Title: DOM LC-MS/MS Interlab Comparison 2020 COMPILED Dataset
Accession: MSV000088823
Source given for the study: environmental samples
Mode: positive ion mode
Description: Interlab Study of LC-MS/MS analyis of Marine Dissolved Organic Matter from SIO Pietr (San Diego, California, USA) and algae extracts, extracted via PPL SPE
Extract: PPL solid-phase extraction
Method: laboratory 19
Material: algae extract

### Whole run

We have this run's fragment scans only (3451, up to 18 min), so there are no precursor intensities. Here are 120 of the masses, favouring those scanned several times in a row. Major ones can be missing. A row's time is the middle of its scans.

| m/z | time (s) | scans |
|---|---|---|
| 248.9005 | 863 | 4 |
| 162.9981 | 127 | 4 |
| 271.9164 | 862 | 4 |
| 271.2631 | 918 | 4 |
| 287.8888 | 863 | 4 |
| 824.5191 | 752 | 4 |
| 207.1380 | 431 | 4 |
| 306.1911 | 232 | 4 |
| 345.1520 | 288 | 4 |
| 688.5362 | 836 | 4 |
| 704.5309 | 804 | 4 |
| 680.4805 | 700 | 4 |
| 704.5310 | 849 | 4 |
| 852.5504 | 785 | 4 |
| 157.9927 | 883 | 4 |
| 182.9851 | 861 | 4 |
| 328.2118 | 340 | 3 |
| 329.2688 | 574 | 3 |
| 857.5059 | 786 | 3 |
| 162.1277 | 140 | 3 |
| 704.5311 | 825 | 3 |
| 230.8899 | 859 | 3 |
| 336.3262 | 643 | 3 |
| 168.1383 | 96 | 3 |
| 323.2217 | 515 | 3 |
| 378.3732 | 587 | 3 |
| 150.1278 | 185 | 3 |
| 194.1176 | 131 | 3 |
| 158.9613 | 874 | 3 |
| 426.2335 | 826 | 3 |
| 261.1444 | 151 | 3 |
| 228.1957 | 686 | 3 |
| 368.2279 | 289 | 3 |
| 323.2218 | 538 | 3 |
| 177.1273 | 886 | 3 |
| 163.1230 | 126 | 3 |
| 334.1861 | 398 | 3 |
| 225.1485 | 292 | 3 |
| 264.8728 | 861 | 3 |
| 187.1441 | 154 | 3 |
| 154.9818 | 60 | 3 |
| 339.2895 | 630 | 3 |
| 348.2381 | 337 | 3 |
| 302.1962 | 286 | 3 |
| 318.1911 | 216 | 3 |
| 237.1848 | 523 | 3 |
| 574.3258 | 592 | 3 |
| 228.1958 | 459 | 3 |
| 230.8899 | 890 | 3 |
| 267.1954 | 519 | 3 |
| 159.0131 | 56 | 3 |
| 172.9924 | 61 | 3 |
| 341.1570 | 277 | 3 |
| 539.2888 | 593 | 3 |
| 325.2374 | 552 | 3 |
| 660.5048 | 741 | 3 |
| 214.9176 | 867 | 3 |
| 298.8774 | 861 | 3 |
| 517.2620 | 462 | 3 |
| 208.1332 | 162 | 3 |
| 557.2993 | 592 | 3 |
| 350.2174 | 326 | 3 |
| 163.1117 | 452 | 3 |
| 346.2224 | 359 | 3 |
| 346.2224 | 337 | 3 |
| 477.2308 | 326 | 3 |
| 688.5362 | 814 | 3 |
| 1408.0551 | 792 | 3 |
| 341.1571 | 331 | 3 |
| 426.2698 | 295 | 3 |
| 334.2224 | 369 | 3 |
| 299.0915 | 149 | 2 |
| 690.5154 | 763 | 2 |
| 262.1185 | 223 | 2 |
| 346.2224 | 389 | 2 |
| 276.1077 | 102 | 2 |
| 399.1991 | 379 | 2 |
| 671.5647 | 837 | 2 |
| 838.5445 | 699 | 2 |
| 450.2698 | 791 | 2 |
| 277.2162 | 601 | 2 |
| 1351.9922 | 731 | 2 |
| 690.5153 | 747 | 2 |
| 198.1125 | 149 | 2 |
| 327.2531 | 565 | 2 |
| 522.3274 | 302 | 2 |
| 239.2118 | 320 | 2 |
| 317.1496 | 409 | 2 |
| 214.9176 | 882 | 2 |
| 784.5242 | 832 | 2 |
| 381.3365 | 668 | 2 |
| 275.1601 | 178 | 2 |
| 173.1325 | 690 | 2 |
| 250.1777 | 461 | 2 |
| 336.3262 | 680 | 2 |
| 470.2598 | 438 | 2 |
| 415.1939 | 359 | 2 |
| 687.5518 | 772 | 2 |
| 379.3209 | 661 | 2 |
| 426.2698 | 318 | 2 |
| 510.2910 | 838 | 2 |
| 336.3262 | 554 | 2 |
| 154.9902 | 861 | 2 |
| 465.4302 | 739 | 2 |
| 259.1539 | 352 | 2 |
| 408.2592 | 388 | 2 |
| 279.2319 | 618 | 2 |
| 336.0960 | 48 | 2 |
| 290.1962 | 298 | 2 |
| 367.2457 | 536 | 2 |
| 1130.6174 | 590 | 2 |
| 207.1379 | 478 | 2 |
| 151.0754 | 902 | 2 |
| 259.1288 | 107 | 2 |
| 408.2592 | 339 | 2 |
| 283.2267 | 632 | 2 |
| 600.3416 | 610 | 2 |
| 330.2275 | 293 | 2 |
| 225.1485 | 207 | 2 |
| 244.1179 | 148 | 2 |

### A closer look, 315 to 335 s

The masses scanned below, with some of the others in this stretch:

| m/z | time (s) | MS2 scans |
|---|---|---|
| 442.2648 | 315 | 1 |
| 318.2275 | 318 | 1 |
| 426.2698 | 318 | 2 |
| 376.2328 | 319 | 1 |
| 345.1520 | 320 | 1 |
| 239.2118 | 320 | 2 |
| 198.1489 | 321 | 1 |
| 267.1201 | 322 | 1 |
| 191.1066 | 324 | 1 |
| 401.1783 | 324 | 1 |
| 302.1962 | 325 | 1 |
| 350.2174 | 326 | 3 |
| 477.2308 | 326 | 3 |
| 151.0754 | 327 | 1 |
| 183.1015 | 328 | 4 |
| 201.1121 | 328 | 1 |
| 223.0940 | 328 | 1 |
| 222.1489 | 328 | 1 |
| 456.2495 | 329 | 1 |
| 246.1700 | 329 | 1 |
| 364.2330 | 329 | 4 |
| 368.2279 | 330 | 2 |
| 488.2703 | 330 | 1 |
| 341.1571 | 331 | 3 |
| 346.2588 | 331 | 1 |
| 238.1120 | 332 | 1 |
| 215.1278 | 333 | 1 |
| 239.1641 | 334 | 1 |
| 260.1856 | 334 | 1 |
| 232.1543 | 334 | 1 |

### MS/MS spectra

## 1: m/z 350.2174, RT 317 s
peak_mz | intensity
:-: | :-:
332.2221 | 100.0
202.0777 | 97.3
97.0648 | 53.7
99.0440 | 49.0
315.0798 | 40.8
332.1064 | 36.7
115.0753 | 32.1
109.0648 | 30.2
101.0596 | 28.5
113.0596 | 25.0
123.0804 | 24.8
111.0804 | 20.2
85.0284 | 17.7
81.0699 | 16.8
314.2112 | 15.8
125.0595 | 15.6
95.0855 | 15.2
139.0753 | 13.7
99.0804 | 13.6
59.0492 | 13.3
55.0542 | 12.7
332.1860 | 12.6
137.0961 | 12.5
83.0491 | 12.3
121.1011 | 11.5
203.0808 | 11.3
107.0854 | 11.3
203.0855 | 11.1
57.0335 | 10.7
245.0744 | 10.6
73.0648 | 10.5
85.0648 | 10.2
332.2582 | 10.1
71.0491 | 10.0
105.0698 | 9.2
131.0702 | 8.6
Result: C16H32NO7+; most likely C16H28O7 as [M+NH4]+. No structure assigned. A better scan would help confirm this. (p = 0.87).
Peaks:
- m/z 139.0753 C8H11O2+
- m/z 131.0702 C6H11O3+
- m/z 125.0595 C7H9O2+
- m/z 115.0753 C6H11O2+
- m/z 113.0596 C6H9O2+
- m/z 111.0804 C7H11O+
- m/z 109.0648 C7H9O+
- m/z 107.0854 C8H11+
- m/z 105.0698 C8H9+
- m/z 101.0596 C5H9O2+
- m/z 99.0804 C6H11O+
- m/z 99.0440 C5H7O2+
- m/z 97.0648 C6H9O+
- m/z 95.0855 C7H11+
- m/z 85.0648 C5H9O+
- m/z 85.0284 C4H5O2+
- m/z 83.0491 C5H7O+
- m/z 81.0699 C6H9+
- m/z 73.0648 C4H9O+
- m/z 71.0491 C4H7O+
- m/z 59.0492 C3H7O+
- m/z 57.0335 C3H5O+
- m/z 55.0542 C4H7+

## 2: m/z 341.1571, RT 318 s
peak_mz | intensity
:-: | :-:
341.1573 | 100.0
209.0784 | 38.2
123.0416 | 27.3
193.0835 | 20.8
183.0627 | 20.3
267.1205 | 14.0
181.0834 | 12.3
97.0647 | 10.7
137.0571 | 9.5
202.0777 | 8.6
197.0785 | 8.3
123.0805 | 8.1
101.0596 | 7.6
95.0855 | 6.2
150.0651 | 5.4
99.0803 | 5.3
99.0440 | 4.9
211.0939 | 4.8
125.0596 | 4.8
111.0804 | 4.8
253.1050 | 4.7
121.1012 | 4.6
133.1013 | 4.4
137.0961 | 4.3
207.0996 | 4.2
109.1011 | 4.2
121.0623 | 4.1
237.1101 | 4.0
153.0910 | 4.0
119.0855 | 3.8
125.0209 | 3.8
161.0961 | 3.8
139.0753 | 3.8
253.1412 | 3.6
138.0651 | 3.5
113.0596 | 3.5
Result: C15H26NaO7+; most likely C15H26O7 as [M+Na]+. No structure assigned. (p = 0.79).
Peaks:
- m/z 341.1573 C15H26NaO7+ precursor
- m/z 267.1205 C12H20NaO5+ (C3H6O2 lost)
- m/z 253.1412 C12H22NaO4+ (C3H4O3 lost)
- m/z 253.1050 C11H18NaO5+ (C4H8O2 lost)
- m/z 237.1101 C11H18NaO4+
- m/z 211.0939 C9H16NaO4+
- m/z 209.0784 C9H14NaO4+
- m/z 207.0996 C10H16NaO3+
- m/z 197.0785 C8H14NaO4+
- m/z 193.0835 C9H14NaO3+
- m/z 183.0627 C7H12NaO4+
- m/z 181.0834 C8H14NaO3+
- m/z 161.0961 C11H13O+
- m/z 153.0910 C9H13O2+
- m/z 139.0753 C8H11O2+
- m/z 137.0571 C6H10NaO2+
- m/z 133.1013 C10H13+
- m/z 125.0596 C7H9O2+
- m/z 125.0209 C4H6NaO3+
- m/z 123.0416 C5H8NaO2+
- m/z 121.0623 C6H10NaO+
- m/z 119.0855 C9H11+
- m/z 113.0596 C6H9O2+
- m/z 111.0804 C7H11O+
- m/z 109.1011 C8H13+
- m/z 101.0596 C5H9O2+
- m/z 99.0803 C6H11O+
- m/z 99.0440 C5H7O2+
- m/z 97.0647 C6H9O+
- m/z 95.0855 C7H11+

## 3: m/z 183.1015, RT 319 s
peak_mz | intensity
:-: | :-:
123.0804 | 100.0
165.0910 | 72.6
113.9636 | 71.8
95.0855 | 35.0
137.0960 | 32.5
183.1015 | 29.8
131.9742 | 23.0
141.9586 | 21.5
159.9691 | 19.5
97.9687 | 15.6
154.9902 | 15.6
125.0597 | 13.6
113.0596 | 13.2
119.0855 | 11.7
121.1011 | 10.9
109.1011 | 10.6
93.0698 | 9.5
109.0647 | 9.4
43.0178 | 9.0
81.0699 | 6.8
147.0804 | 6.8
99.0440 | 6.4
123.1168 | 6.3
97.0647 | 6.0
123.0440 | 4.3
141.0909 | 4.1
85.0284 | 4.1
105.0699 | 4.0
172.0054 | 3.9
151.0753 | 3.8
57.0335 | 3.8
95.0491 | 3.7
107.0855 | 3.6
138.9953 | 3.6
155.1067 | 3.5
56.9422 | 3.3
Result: C10H15O3+; most likely C10H14O3 as [M+H]+. No structure assigned. (p = 0.78).
Peaks:
- m/z 183.1015 C10H15O3+ precursor
- m/z 165.0910 C10H13O2+ (H2O lost)
- m/z 147.0804 C10H11O+ (2 H2O lost)
- m/z 141.0909 C8H13O2+ (C2H2O lost)
- m/z 125.0597 C7H9O2+ (C3H6O lost)
- m/z 123.0440 C7H7O2+ (C3H8O lost)
- m/z 119.0855 C9H11+ (CH2O2 + H2O lost)
- m/z 113.0596 C6H9O2+ (C4H6O lost)
- m/z 109.1011 C8H13+ (C2H2O3 lost)
- m/z 109.0647 C7H9O+ (C3H6O2 lost)
- m/z 99.0440 C5H7O2+ (C5H8O lost)
- m/z 97.0647 C6H9O+ (C4H6O2 lost)
- m/z 95.0855 C7H11+ (C3H4O3 lost)
- m/z 93.0698 C7H9+ (C3H6O3 lost)
- m/z 85.0284 C4H5O2+ (C6H10O lost)
- m/z 81.0699 C6H9+
- m/z 43.0178 C2H3O+

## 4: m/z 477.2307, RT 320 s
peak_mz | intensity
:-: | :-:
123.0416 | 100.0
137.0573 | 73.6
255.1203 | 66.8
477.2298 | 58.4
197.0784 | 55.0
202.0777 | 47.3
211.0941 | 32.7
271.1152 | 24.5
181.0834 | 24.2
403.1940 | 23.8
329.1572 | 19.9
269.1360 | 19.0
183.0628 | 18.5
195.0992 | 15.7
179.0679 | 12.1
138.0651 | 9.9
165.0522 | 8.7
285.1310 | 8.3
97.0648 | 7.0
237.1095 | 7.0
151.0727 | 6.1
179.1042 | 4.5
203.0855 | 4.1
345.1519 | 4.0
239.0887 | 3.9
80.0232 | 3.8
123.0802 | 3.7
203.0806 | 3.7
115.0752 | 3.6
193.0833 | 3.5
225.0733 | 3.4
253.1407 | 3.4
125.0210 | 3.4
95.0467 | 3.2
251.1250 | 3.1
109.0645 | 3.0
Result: Tentative composition C20H38NaO11+. (p = 0.56).
Peaks:
- m/z 477.2298 C20H38NaO11+ precursor
- m/z 403.1940 C17H32NaO9+ (C3H6O2 lost)
- m/z 345.1519 C14H26NaO8+
- m/z 329.1572 C14H26NaO7+
- m/z 285.1310 C12H22NaO6+
- m/z 271.1152 C11H20NaO6+
- m/z 269.1360 C12H22NaO5+
- m/z 255.1203 C11H20NaO5+
- m/z 237.1095 C11H18NaO4+
- m/z 211.0941 C9H16NaO4+
- m/z 203.0855 C16H11+
- m/z 197.0784 C8H14NaO4+
- m/z 195.0992 C9H16NaO3+
- m/z 183.0628 C7H12NaO4+
- m/z 181.0834 C8H14NaO3+
- m/z 179.1042 C9H16NaO2+
- m/z 179.0679 C8H12NaO3+
- m/z 165.0522 C7H10NaO3+
- m/z 151.0727 C7H12NaO2+
- m/z 137.0573 C6H10NaO2+
- m/z 123.0416 C5H8NaO2+
- m/z 97.0648 C6H9O+

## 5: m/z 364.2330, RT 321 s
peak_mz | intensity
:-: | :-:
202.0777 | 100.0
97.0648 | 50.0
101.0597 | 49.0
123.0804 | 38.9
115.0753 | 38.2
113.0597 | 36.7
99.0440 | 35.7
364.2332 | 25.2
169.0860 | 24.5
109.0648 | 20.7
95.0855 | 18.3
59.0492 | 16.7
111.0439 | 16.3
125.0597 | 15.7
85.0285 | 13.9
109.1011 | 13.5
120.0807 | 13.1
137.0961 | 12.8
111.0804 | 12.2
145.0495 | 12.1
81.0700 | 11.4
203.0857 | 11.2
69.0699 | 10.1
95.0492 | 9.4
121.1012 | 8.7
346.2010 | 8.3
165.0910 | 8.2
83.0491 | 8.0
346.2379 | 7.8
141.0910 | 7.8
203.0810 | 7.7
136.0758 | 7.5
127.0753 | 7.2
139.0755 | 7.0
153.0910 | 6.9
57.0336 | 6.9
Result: Tentative composition C17H34NO7+. (p = 0.62).
Peaks:
- m/z 364.2332 C17H34NO7+ precursor
- m/z 169.0860 C9H13O3+
- m/z 165.0910 C10H13O2+
- m/z 153.0910 C9H13O2+
- m/z 145.0495 C6H9O4+
- m/z 141.0910 C8H13O2+
- m/z 139.0755 C8H11O2+
- m/z 127.0753 C7H11O2+
- m/z 125.0597 C7H9O2+
- m/z 115.0753 C6H11O2+
- m/z 113.0597 C6H9O2+
- m/z 111.0804 C7H11O+
- m/z 111.0439 C6H7O2+
- m/z 109.1011 C8H13+
- m/z 109.0648 C7H9O+
- m/z 101.0597 C5H9O2+
- m/z 99.0440 C5H7O2+
- m/z 97.0648 C6H9O+
- m/z 95.0855 C7H11+
- m/z 95.0492 C6H7O+
- m/z 85.0285 C4H5O2+
- m/z 83.0491 C5H7O+
- m/z 81.0700 C6H9+
- m/z 69.0699 C5H9+
- m/z 59.0492 C3H7O+
- m/z 57.0336 C3H5O+

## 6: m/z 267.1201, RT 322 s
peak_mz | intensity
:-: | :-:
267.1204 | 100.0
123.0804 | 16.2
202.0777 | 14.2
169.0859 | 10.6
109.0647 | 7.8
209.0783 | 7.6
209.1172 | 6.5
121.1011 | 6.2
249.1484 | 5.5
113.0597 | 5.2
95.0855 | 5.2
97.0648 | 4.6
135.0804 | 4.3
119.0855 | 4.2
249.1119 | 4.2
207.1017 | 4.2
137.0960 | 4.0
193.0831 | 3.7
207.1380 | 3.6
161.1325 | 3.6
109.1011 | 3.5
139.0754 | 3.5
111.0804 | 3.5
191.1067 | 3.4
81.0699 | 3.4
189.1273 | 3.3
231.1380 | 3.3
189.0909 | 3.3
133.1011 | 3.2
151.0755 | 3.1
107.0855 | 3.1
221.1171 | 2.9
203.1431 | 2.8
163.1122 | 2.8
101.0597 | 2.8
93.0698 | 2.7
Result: C12H20NaO5+; most likely C12H20O5 as [M+Na]+. No structure assigned. (p = 0.83).
Peaks:
- m/z 267.1204 C12H20NaO5+ precursor
- m/z 209.1172 C12H17O3+
- m/z 209.0783 C9H14NaO4+ (C3H6O lost)
- m/z 207.1017 C12H15O3+
- m/z 193.0831 C9H14NaO3+ (C3H6O2 lost)
- m/z 191.1067 C12H15O2+
- m/z 189.0909 C12H13O2+
- m/z 169.0859 C9H13O3+ (C3H7NaO2 lost)
- m/z 163.1122 C11H15O+
- m/z 151.0755 C9H11O2+
- m/z 139.0754 C8H11O2+
- m/z 135.0804 C9H11O+
- m/z 133.1011 C10H13+
- m/z 119.0855 C9H11+
- m/z 113.0597 C6H9O2+
- m/z 111.0804 C7H11O+
- m/z 109.1011 C8H13+
- m/z 109.0647 C7H9O+
- m/z 107.0855 C8H11+
- m/z 101.0597 C5H9O2+
- m/z 97.0648 C6H9O+
- m/z 95.0855 C7H11+
- m/z 93.0698 C7H9+
- m/z 81.0699 C6H9+

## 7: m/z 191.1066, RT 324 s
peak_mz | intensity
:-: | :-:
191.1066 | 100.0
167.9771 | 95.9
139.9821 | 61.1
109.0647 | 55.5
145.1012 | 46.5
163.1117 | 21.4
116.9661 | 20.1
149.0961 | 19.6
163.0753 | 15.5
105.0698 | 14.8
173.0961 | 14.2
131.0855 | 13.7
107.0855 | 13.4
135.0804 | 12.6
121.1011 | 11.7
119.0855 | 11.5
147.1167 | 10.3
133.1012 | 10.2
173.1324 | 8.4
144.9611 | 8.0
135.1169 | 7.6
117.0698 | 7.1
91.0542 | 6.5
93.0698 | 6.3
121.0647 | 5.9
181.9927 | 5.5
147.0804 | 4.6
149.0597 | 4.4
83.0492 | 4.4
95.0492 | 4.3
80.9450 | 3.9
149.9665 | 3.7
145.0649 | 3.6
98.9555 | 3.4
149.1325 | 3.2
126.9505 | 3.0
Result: The ion is C12H15O2+. (p = 1.00).
Peaks:
- m/z 191.1066 C12H15O2+ precursor
- m/z 173.0961 C12H13O+ (H2O lost)
- m/z 163.1117 C11H15O+ (CO lost)
- m/z 163.0753 C10H11O2+ (C2H4 lost)
- m/z 149.0961 C10H13O+ (C2H2O lost)
- m/z 149.0597 C9H9O2+ (C3H6 lost)
- m/z 147.1167 C11H15+ (CO2 lost)
- m/z 147.0804 C10H11O+ (C2H4O lost)
- m/z 145.1012 C11H13+ (CH2O2 lost)
- m/z 135.1169 C10H15+ (C2O2 lost)
- m/z 135.0804 C9H11O+ (C3H4O lost)
- m/z 133.1012 C10H13+ (C2H2O2 lost)
- m/z 131.0855 C10H11+ (C2H4O2 lost)
- m/z 121.0647 C8H9O+ (C4H6O lost)
- m/z 119.0855 C9H11+ (C3H4O2 lost)
- m/z 117.0698 C9H9+ (C3H6O2 lost)
- m/z 109.0647 C7H9O+ (C5H6O lost)
- m/z 107.0855 C8H11+ (C4H4O2 lost)
- m/z 105.0698 C8H9+ (C4H6O2 lost)
- m/z 95.0492 C6H7O+ (C6H8O lost)
- m/z 93.0698 C7H9+ (C5H6O2 lost)
- m/z 91.0542 C7H7+
- m/z 83.0492 C5H7O+
Possible structures for C12H14O2 [M+H]+ (probability):
- Ligustilide, CCCC=C1OC(=O)C2=C1CCC=C2: 14%
- something else: 86%

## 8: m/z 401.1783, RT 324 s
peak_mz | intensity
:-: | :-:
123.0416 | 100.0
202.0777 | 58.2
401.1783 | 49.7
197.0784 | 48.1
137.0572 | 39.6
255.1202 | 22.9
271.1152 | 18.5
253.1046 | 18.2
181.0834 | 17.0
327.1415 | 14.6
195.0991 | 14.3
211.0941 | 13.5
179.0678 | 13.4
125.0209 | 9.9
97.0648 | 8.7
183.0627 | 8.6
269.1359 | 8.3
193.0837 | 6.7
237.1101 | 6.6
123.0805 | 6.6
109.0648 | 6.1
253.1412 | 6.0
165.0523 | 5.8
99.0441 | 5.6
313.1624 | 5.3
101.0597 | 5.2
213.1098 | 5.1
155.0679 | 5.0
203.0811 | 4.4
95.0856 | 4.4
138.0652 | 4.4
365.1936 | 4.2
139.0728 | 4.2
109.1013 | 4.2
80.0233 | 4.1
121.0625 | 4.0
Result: C17H30NaO9+; most likely C17H30O9 as [M+Na]+. No structure assigned. (p = 0.84).
Peaks:
- m/z 401.1783 C17H30NaO9+ precursor
- m/z 327.1415 C14H24NaO7+ (C3H6O2 lost)
- m/z 313.1624 C14H26NaO6+ (C3H4O3 lost)
- m/z 271.1152 C11H20NaO6+
- m/z 269.1359 C12H22NaO5+
- m/z 255.1202 C11H20NaO5+
- m/z 253.1412 C12H22NaO4+
- m/z 253.1046 C11H18NaO5+
- m/z 237.1101 C11H18NaO4+
- m/z 213.1098 C9H18NaO4+
- m/z 211.0941 C9H16NaO4+
- m/z 197.0784 C8H14NaO4+
- m/z 195.0991 C9H16NaO3+
- m/z 193.0837 C9H14NaO3+
- m/z 183.0627 C7H12NaO4+
- m/z 181.0834 C8H14NaO3+
- m/z 179.0678 C8H12NaO3+
- m/z 165.0523 C7H10NaO3+
- m/z 155.0679 C6H12NaO3+
- m/z 139.0728 C6H12NaO2+
- m/z 137.0572 C6H10NaO2+
- m/z 125.0209 C4H6NaO3+
- m/z 123.0416 C5H8NaO2+
- m/z 121.0625 C6H10NaO+
- m/z 109.1013 C8H13+
- m/z 109.0648 C7H9O+
- m/z 101.0597 C5H9O2+
- m/z 99.0441 C5H7O2+
- m/z 97.0648 C6H9O+
- m/z 95.0856 C7H11+

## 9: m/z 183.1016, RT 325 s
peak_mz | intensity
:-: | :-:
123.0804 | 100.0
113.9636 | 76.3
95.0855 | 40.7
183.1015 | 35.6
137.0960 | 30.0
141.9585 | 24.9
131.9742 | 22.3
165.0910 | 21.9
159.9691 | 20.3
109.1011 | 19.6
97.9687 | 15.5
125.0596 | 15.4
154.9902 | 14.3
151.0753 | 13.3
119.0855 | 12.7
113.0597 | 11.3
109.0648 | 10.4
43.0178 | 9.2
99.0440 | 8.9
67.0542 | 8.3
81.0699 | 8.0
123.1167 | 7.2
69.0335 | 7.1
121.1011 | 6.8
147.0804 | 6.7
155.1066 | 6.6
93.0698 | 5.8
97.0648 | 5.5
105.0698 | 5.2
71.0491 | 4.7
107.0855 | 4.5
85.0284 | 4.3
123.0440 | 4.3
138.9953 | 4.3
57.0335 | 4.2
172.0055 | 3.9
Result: C10H15O3+; most likely C10H14O3 as [M+H]+. No structure assigned. (p = 0.84).
Peaks:
- m/z 183.1015 C10H15O3+ precursor
- m/z 165.0910 C10H13O2+ (H2O lost)
- m/z 155.1066 C9H15O2+ (CO lost)
- m/z 151.0753 C9H11O2+ (CH4O lost)
- m/z 147.0804 C10H11O+ (2 H2O lost)
- m/z 125.0596 C7H9O2+ (C3H6O lost)
- m/z 123.0440 C7H7O2+ (C3H8O lost)
- m/z 119.0855 C9H11+ (CH2O2 + H2O lost)
- m/z 113.0597 C6H9O2+ (C4H6O lost)
- m/z 109.1011 C8H13+ (C2H2O3 lost)
- m/z 109.0648 C7H9O+ (C3H6O2 lost)
- m/z 107.0855 C8H11+ (C2H4O3 lost)
- m/z 105.0698 C8H9+ (C2H6O3 lost)
- m/z 99.0440 C5H7O2+ (C5H8O lost)
- m/z 97.0648 C6H9O+ (C4H6O2 lost)
- m/z 95.0855 C7H11+ (C3H4O3 lost)
- m/z 93.0698 C7H9+ (C3H6O3 lost)
- m/z 85.0284 C4H5O2+ (C6H10O lost)
- m/z 81.0699 C6H9+
- m/z 71.0491 C4H7O+
- m/z 69.0335 C4H5O+
- m/z 67.0542 C5H7+
- m/z 57.0335 C3H5O+
- m/z 43.0178 C2H3O+

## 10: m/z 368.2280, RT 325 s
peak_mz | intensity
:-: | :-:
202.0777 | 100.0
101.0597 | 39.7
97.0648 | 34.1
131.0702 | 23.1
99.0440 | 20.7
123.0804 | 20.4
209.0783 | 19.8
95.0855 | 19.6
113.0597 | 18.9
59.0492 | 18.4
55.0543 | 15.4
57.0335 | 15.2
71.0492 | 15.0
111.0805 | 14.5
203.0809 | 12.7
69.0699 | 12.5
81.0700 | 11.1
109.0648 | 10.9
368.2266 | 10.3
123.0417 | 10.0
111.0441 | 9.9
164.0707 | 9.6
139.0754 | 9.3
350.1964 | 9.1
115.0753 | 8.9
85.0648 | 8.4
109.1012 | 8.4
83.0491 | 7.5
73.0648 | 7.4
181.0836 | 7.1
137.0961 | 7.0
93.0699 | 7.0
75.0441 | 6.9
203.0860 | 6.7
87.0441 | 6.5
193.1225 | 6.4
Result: C16H34NO8+; most likely C16H30O8 as [M+NH4]+. No structure assigned. (p = 0.81).
Peaks:
- m/z 368.2266 C16H34NO8+ precursor
- m/z 193.1225 C12H17O2+
- m/z 164.0707 C9H10NO2+
- m/z 139.0754 C8H11O2+
- m/z 131.0702 C6H11O3+
- m/z 115.0753 C6H11O2+
- m/z 113.0597 C6H9O2+
- m/z 111.0805 C7H11O+
- m/z 111.0441 C6H7O2+
- m/z 109.1012 C8H13+
- m/z 109.0648 C7H9O+
- m/z 101.0597 C5H9O2+
- m/z 99.0440 C5H7O2+
- m/z 97.0648 C6H9O+
- m/z 95.0855 C7H11+
- m/z 93.0699 C7H9+
- m/z 87.0441 C4H7O2+
- m/z 85.0648 C5H9O+
- m/z 83.0491 C5H7O+
- m/z 81.0700 C6H9+
- m/z 75.0441 C3H7O2+
- m/z 73.0648 C4H9O+
- m/z 71.0492 C4H7O+
- m/z 69.0699 C5H9+
- m/z 59.0492 C3H7O+
- m/z 57.0335 C3H5O+
- m/z 55.0543 C4H7+

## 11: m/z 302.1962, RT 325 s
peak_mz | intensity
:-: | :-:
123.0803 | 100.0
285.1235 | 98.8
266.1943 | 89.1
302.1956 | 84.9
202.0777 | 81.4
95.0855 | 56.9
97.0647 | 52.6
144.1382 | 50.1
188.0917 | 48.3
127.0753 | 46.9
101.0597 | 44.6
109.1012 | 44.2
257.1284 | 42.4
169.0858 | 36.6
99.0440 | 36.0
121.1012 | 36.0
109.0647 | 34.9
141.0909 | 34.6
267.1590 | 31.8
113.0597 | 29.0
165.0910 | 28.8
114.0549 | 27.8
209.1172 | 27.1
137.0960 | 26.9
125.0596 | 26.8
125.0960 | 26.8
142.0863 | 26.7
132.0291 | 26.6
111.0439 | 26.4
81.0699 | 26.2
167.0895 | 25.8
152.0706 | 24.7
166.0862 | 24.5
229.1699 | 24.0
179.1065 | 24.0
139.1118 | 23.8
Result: Tentative composition C15H28NO5+. (p = 0.79).
Peaks:
- m/z 302.1956 C15H28NO5+ precursor
- m/z 267.1590 C15H23O4+ (H2O + NH3 lost)
- m/z 209.1172 C12H17O3+
- m/z 188.0917 C8H14NO4+
- m/z 169.0858 C9H13O3+
- m/z 166.0862 C9H12NO2+
- m/z 165.0910 C10H13O2+
- m/z 152.0706 C8H10NO2+
- m/z 141.0909 C8H13O2+
- m/z 139.1118 C9H15O+
- m/z 127.0753 C7H11O2+
- m/z 125.0596 C7H9O2+
- m/z 113.0597 C6H9O2+
- m/z 111.0439 C6H7O2+
- m/z 109.1012 C8H13+
- m/z 109.0647 C7H9O+
- m/z 101.0597 C5H9O2+
- m/z 99.0440 C5H7O2+
- m/z 97.0647 C6H9O+
- m/z 95.0855 C7H11+
- m/z 81.0699 C6H9+

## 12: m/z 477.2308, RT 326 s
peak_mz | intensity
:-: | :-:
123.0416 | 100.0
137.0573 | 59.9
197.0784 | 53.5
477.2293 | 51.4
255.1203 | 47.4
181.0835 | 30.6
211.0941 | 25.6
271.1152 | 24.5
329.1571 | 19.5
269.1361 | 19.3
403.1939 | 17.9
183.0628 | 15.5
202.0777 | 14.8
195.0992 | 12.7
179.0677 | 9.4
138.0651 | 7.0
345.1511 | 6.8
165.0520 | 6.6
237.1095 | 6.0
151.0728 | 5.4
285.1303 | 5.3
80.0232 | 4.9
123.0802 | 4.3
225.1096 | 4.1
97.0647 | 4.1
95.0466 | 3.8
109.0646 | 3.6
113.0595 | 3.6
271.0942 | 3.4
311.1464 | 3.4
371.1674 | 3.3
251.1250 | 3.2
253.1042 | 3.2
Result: Tentative composition C20H38NaO11+. (p = 0.56).
Peaks:
- m/z 477.2293 C20H38NaO11+ precursor
- m/z 403.1939 C17H32NaO9+ (C3H6O2 lost)
- m/z 345.1511 C14H26NaO8+
- m/z 329.1571 C14H26NaO7+
- m/z 285.1303 C12H22NaO6+
- m/z 271.1152 C11H20NaO6+
- m/z 269.1361 C12H22NaO5+
- m/z 255.1203 C11H20NaO5+
- m/z 237.1095 C11H18NaO4+
- m/z 225.1096 C10H18NaO4+
- m/z 211.0941 C9H16NaO4+
- m/z 197.0784 C8H14NaO4+
- m/z 195.0992 C9H16NaO3+
- m/z 183.0628 C7H12NaO4+
- m/z 181.0835 C8H14NaO3+
- m/z 179.0677 C8H12NaO3+
- m/z 165.0520 C7H10NaO3+
- m/z 151.0728 C7H12NaO2+
- m/z 137.0573 C6H10NaO2+
- m/z 123.0416 C5H8NaO2+
- m/z 97.0647 C6H9O+

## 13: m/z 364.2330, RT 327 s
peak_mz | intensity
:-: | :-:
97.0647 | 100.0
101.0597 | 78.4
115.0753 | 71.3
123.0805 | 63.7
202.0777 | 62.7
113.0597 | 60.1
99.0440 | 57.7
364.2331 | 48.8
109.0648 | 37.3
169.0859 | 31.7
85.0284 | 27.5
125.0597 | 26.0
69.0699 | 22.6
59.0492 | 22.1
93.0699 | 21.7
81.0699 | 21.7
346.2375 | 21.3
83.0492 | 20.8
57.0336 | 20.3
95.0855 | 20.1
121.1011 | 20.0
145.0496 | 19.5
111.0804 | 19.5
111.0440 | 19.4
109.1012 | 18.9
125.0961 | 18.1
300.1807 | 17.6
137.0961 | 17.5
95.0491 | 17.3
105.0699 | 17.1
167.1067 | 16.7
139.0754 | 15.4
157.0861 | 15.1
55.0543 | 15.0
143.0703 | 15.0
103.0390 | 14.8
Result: Tentative composition C17H34NO7+. (p = 0.62).
Peaks:
- m/z 364.2331 C17H34NO7+ precursor
- m/z 300.1807 C15H26NO5+
- m/z 169.0859 C9H13O3+
- m/z 167.1067 C10H15O2+
- m/z 157.0861 C8H13O3+
- m/z 145.0496 C6H9O4+
- m/z 143.0703 C7H11O3+
- m/z 139.0754 C8H11O2+
- m/z 125.0597 C7H9O2+
- m/z 115.0753 C6H11O2+
- m/z 113.0597 C6H9O2+
- m/z 111.0804 C7H11O+
- m/z 111.0440 C6H7O2+
- m/z 109.1012 C8H13+
- m/z 109.0648 C7H9O+
- m/z 105.0699 C8H9+
- m/z 103.0390 C4H7O3+
- m/z 101.0597 C5H9O2+
- m/z 99.0440 C5H7O2+
- m/z 97.0647 C6H9O+
- m/z 95.0855 C7H11+
- m/z 95.0491 C6H7O+
- m/z 93.0699 C7H9+
- m/z 85.0284 C4H5O2+
- m/z 83.0492 C5H7O+
- m/z 81.0699 C6H9+
- m/z 69.0699 C5H9+
- m/z 59.0492 C3H7O+
- m/z 57.0336 C3H5O+
- m/z 55.0543 C4H7+

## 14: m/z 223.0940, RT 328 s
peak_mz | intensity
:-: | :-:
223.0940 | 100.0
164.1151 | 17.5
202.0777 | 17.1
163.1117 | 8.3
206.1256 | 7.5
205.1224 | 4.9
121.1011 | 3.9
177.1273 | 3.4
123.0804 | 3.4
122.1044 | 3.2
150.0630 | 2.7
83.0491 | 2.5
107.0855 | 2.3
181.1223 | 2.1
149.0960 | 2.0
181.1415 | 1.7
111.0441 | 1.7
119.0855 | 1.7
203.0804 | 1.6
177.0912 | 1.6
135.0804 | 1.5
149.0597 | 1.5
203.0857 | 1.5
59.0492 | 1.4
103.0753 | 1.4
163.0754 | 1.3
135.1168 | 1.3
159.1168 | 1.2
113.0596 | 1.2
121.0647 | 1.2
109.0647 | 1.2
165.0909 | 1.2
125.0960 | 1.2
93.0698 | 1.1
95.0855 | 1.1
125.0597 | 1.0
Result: Tentative composition C10H16NaO4+. A better scan would help confirm this.

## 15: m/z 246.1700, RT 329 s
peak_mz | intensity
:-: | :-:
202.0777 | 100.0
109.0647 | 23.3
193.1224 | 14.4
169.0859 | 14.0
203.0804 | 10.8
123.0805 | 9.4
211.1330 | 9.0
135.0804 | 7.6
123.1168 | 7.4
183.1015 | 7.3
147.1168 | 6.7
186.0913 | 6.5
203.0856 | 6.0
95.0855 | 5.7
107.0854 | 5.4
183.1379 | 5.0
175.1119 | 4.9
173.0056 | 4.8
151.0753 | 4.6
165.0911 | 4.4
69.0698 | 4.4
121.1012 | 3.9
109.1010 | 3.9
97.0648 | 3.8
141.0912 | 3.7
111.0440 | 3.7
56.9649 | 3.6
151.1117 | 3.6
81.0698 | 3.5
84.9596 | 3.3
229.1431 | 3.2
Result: C12H24NO4+; most likely C12H20O4 as [M+NH4]+. No structure assigned.

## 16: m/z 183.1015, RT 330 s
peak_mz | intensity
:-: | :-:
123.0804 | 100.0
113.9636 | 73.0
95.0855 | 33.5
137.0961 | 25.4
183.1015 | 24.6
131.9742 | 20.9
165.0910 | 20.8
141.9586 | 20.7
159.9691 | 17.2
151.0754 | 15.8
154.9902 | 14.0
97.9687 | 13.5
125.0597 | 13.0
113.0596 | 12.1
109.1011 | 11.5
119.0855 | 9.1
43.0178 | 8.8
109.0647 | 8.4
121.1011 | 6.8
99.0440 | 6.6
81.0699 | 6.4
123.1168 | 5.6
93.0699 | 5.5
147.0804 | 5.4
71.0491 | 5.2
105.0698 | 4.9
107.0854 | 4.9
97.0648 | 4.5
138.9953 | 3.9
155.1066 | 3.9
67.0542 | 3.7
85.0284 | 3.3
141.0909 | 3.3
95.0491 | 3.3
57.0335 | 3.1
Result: C10H15O3+; most likely C10H14O3 as [M+H]+. No structure assigned. (p = 0.84).
Peaks:
- m/z 183.1015 C10H15O3+ precursor
- m/z 165.0910 C10H13O2+ (H2O lost)
- m/z 151.0754 C9H11O2+ (CH4O lost)
- m/z 147.0804 C10H11O+ (2 H2O lost)
- m/z 125.0597 C7H9O2+ (C3H6O lost)
- m/z 119.0855 C9H11+ (CH2O2 + H2O lost)
- m/z 113.0596 C6H9O2+ (C4H6O lost)
- m/z 109.1011 C8H13+ (C2H2O3 lost)
- m/z 109.0647 C7H9O+ (C3H6O2 lost)
- m/z 107.0854 C8H11+ (C2H4O3 lost)
- m/z 105.0698 C8H9+ (C2H6O3 lost)
- m/z 99.0440 C5H7O2+ (C5H8O lost)
- m/z 97.0648 C6H9O+ (C4H6O2 lost)
- m/z 95.0855 C7H11+ (C3H4O3 lost)
- m/z 93.0699 C7H9+ (C3H6O3 lost)
- m/z 81.0699 C6H9+
- m/z 71.0491 C4H7O+
- m/z 43.0178 C2H3O+

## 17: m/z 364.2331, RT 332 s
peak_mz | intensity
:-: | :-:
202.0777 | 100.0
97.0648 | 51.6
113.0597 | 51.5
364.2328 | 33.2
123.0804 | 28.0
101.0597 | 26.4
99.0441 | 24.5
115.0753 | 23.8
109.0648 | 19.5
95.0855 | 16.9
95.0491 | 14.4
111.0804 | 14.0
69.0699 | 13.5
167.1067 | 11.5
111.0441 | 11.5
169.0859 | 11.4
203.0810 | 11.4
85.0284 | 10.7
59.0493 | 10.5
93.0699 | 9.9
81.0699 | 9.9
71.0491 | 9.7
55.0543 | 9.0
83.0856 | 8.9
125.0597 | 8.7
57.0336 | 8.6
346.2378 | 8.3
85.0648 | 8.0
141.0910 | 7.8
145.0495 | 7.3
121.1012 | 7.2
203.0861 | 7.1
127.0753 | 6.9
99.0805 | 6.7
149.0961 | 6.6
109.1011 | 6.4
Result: Tentative composition C17H34NO7+. (p = 0.62).
Peaks:
- m/z 364.2328 C17H34NO7+ precursor
- m/z 169.0859 C9H13O3+
- m/z 167.1067 C10H15O2+
- m/z 149.0961 C10H13O+
- m/z 145.0495 C6H9O4+
- m/z 141.0910 C8H13O2+
- m/z 127.0753 C7H11O2+
- m/z 125.0597 C7H9O2+
- m/z 115.0753 C6H11O2+
- m/z 113.0597 C6H9O2+
- m/z 111.0804 C7H11O+
- m/z 111.0441 C6H7O2+
- m/z 109.1011 C8H13+
- m/z 109.0648 C7H9O+
- m/z 101.0597 C5H9O2+
- m/z 99.0805 C6H11O+
- m/z 99.0441 C5H7O2+
- m/z 97.0648 C6H9O+
- m/z 95.0855 C7H11+
- m/z 95.0491 C6H7O+
- m/z 93.0699 C7H9+
- m/z 85.0648 C5H9O+
- m/z 85.0284 C4H5O2+
- m/z 83.0856 C6H11+
- m/z 81.0699 C6H9+
- m/z 71.0491 C4H7O+
- m/z 69.0699 C5H9+
- m/z 59.0493 C3H7O+
- m/z 57.0336 C3H5O+
- m/z 55.0543 C4H7+

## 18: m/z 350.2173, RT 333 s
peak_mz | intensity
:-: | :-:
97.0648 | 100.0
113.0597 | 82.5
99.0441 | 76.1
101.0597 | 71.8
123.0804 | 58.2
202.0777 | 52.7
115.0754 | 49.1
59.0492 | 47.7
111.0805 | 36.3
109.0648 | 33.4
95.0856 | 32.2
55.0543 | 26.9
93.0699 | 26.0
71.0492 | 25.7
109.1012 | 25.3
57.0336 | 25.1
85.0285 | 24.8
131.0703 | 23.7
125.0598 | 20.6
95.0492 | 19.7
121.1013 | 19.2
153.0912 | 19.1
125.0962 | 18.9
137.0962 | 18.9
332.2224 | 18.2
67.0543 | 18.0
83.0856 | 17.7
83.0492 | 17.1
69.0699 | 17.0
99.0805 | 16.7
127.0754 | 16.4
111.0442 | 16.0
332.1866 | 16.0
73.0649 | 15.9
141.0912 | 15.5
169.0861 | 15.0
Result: C16H32NO7+; most likely C16H28O7 as [M+NH4]+. No structure assigned. (p = 0.96).
Peaks:
- m/z 169.0861 C9H13O3+
- m/z 153.0912 C9H13O2+
- m/z 141.0912 C8H13O2+
- m/z 131.0703 C6H11O3+
- m/z 127.0754 C7H11O2+
- m/z 125.0598 C7H9O2+
- m/z 115.0754 C6H11O2+
- m/z 113.0597 C6H9O2+
- m/z 111.0805 C7H11O+
- m/z 111.0442 C6H7O2+
- m/z 109.1012 C8H13+
- m/z 109.0648 C7H9O+
- m/z 101.0597 C5H9O2+
- m/z 99.0805 C6H11O+
- m/z 99.0441 C5H7O2+
- m/z 97.0648 C6H9O+
- m/z 95.0856 C7H11+
- m/z 95.0492 C6H7O+
- m/z 93.0699 C7H9+
- m/z 85.0285 C4H5O2+
- m/z 83.0856 C6H11+
- m/z 83.0492 C5H7O+
- m/z 73.0649 C4H9O+
- m/z 71.0492 C4H7O+
- m/z 69.0699 C5H9+
- m/z 67.0543 C5H7+
- m/z 59.0492 C3H7O+
- m/z 57.0336 C3H5O+
- m/z 55.0543 C4H7+

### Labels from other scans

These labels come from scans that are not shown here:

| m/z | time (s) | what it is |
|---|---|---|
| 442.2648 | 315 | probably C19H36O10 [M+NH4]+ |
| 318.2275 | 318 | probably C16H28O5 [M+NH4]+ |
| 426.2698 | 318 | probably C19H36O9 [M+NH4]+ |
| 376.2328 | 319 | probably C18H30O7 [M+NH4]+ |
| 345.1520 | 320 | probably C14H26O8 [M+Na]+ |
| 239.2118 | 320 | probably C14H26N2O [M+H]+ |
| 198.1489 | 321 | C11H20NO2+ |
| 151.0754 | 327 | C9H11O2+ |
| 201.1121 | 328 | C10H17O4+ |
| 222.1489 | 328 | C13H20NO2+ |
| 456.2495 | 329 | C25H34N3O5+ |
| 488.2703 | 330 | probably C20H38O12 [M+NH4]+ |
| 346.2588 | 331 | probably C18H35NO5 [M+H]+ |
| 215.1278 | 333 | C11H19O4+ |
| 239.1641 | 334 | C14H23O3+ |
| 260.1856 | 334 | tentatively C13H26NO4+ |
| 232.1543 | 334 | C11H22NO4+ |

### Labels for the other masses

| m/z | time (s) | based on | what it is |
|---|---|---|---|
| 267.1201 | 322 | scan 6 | probably C12H20O5 [M+Na]+ |
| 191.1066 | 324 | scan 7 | C12H15O2+ |
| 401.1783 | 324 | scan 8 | probably C17H30O9 [M+Na]+ |
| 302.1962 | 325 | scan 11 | tentatively C15H28NO5+ |
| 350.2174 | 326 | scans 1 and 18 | probably C16H28O7 [M+NH4]+ |
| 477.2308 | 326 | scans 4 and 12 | tentatively C20H38NaO11+ |
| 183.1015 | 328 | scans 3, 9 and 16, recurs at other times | probably C10H14O3 [M+H]+ (perhaps background, or a peak's tail) |
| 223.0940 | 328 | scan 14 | tentatively C10H16NaO4+ |
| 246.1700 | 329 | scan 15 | probably C12H20O4 [M+NH4]+ |
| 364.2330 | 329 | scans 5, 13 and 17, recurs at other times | tentatively C17H34NO7+ (perhaps background, or a peak's tail) |
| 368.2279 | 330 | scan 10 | probably C16H30O8 [M+NH4]+ |
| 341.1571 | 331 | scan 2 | probably C15H26O7 [M+Na]+ |
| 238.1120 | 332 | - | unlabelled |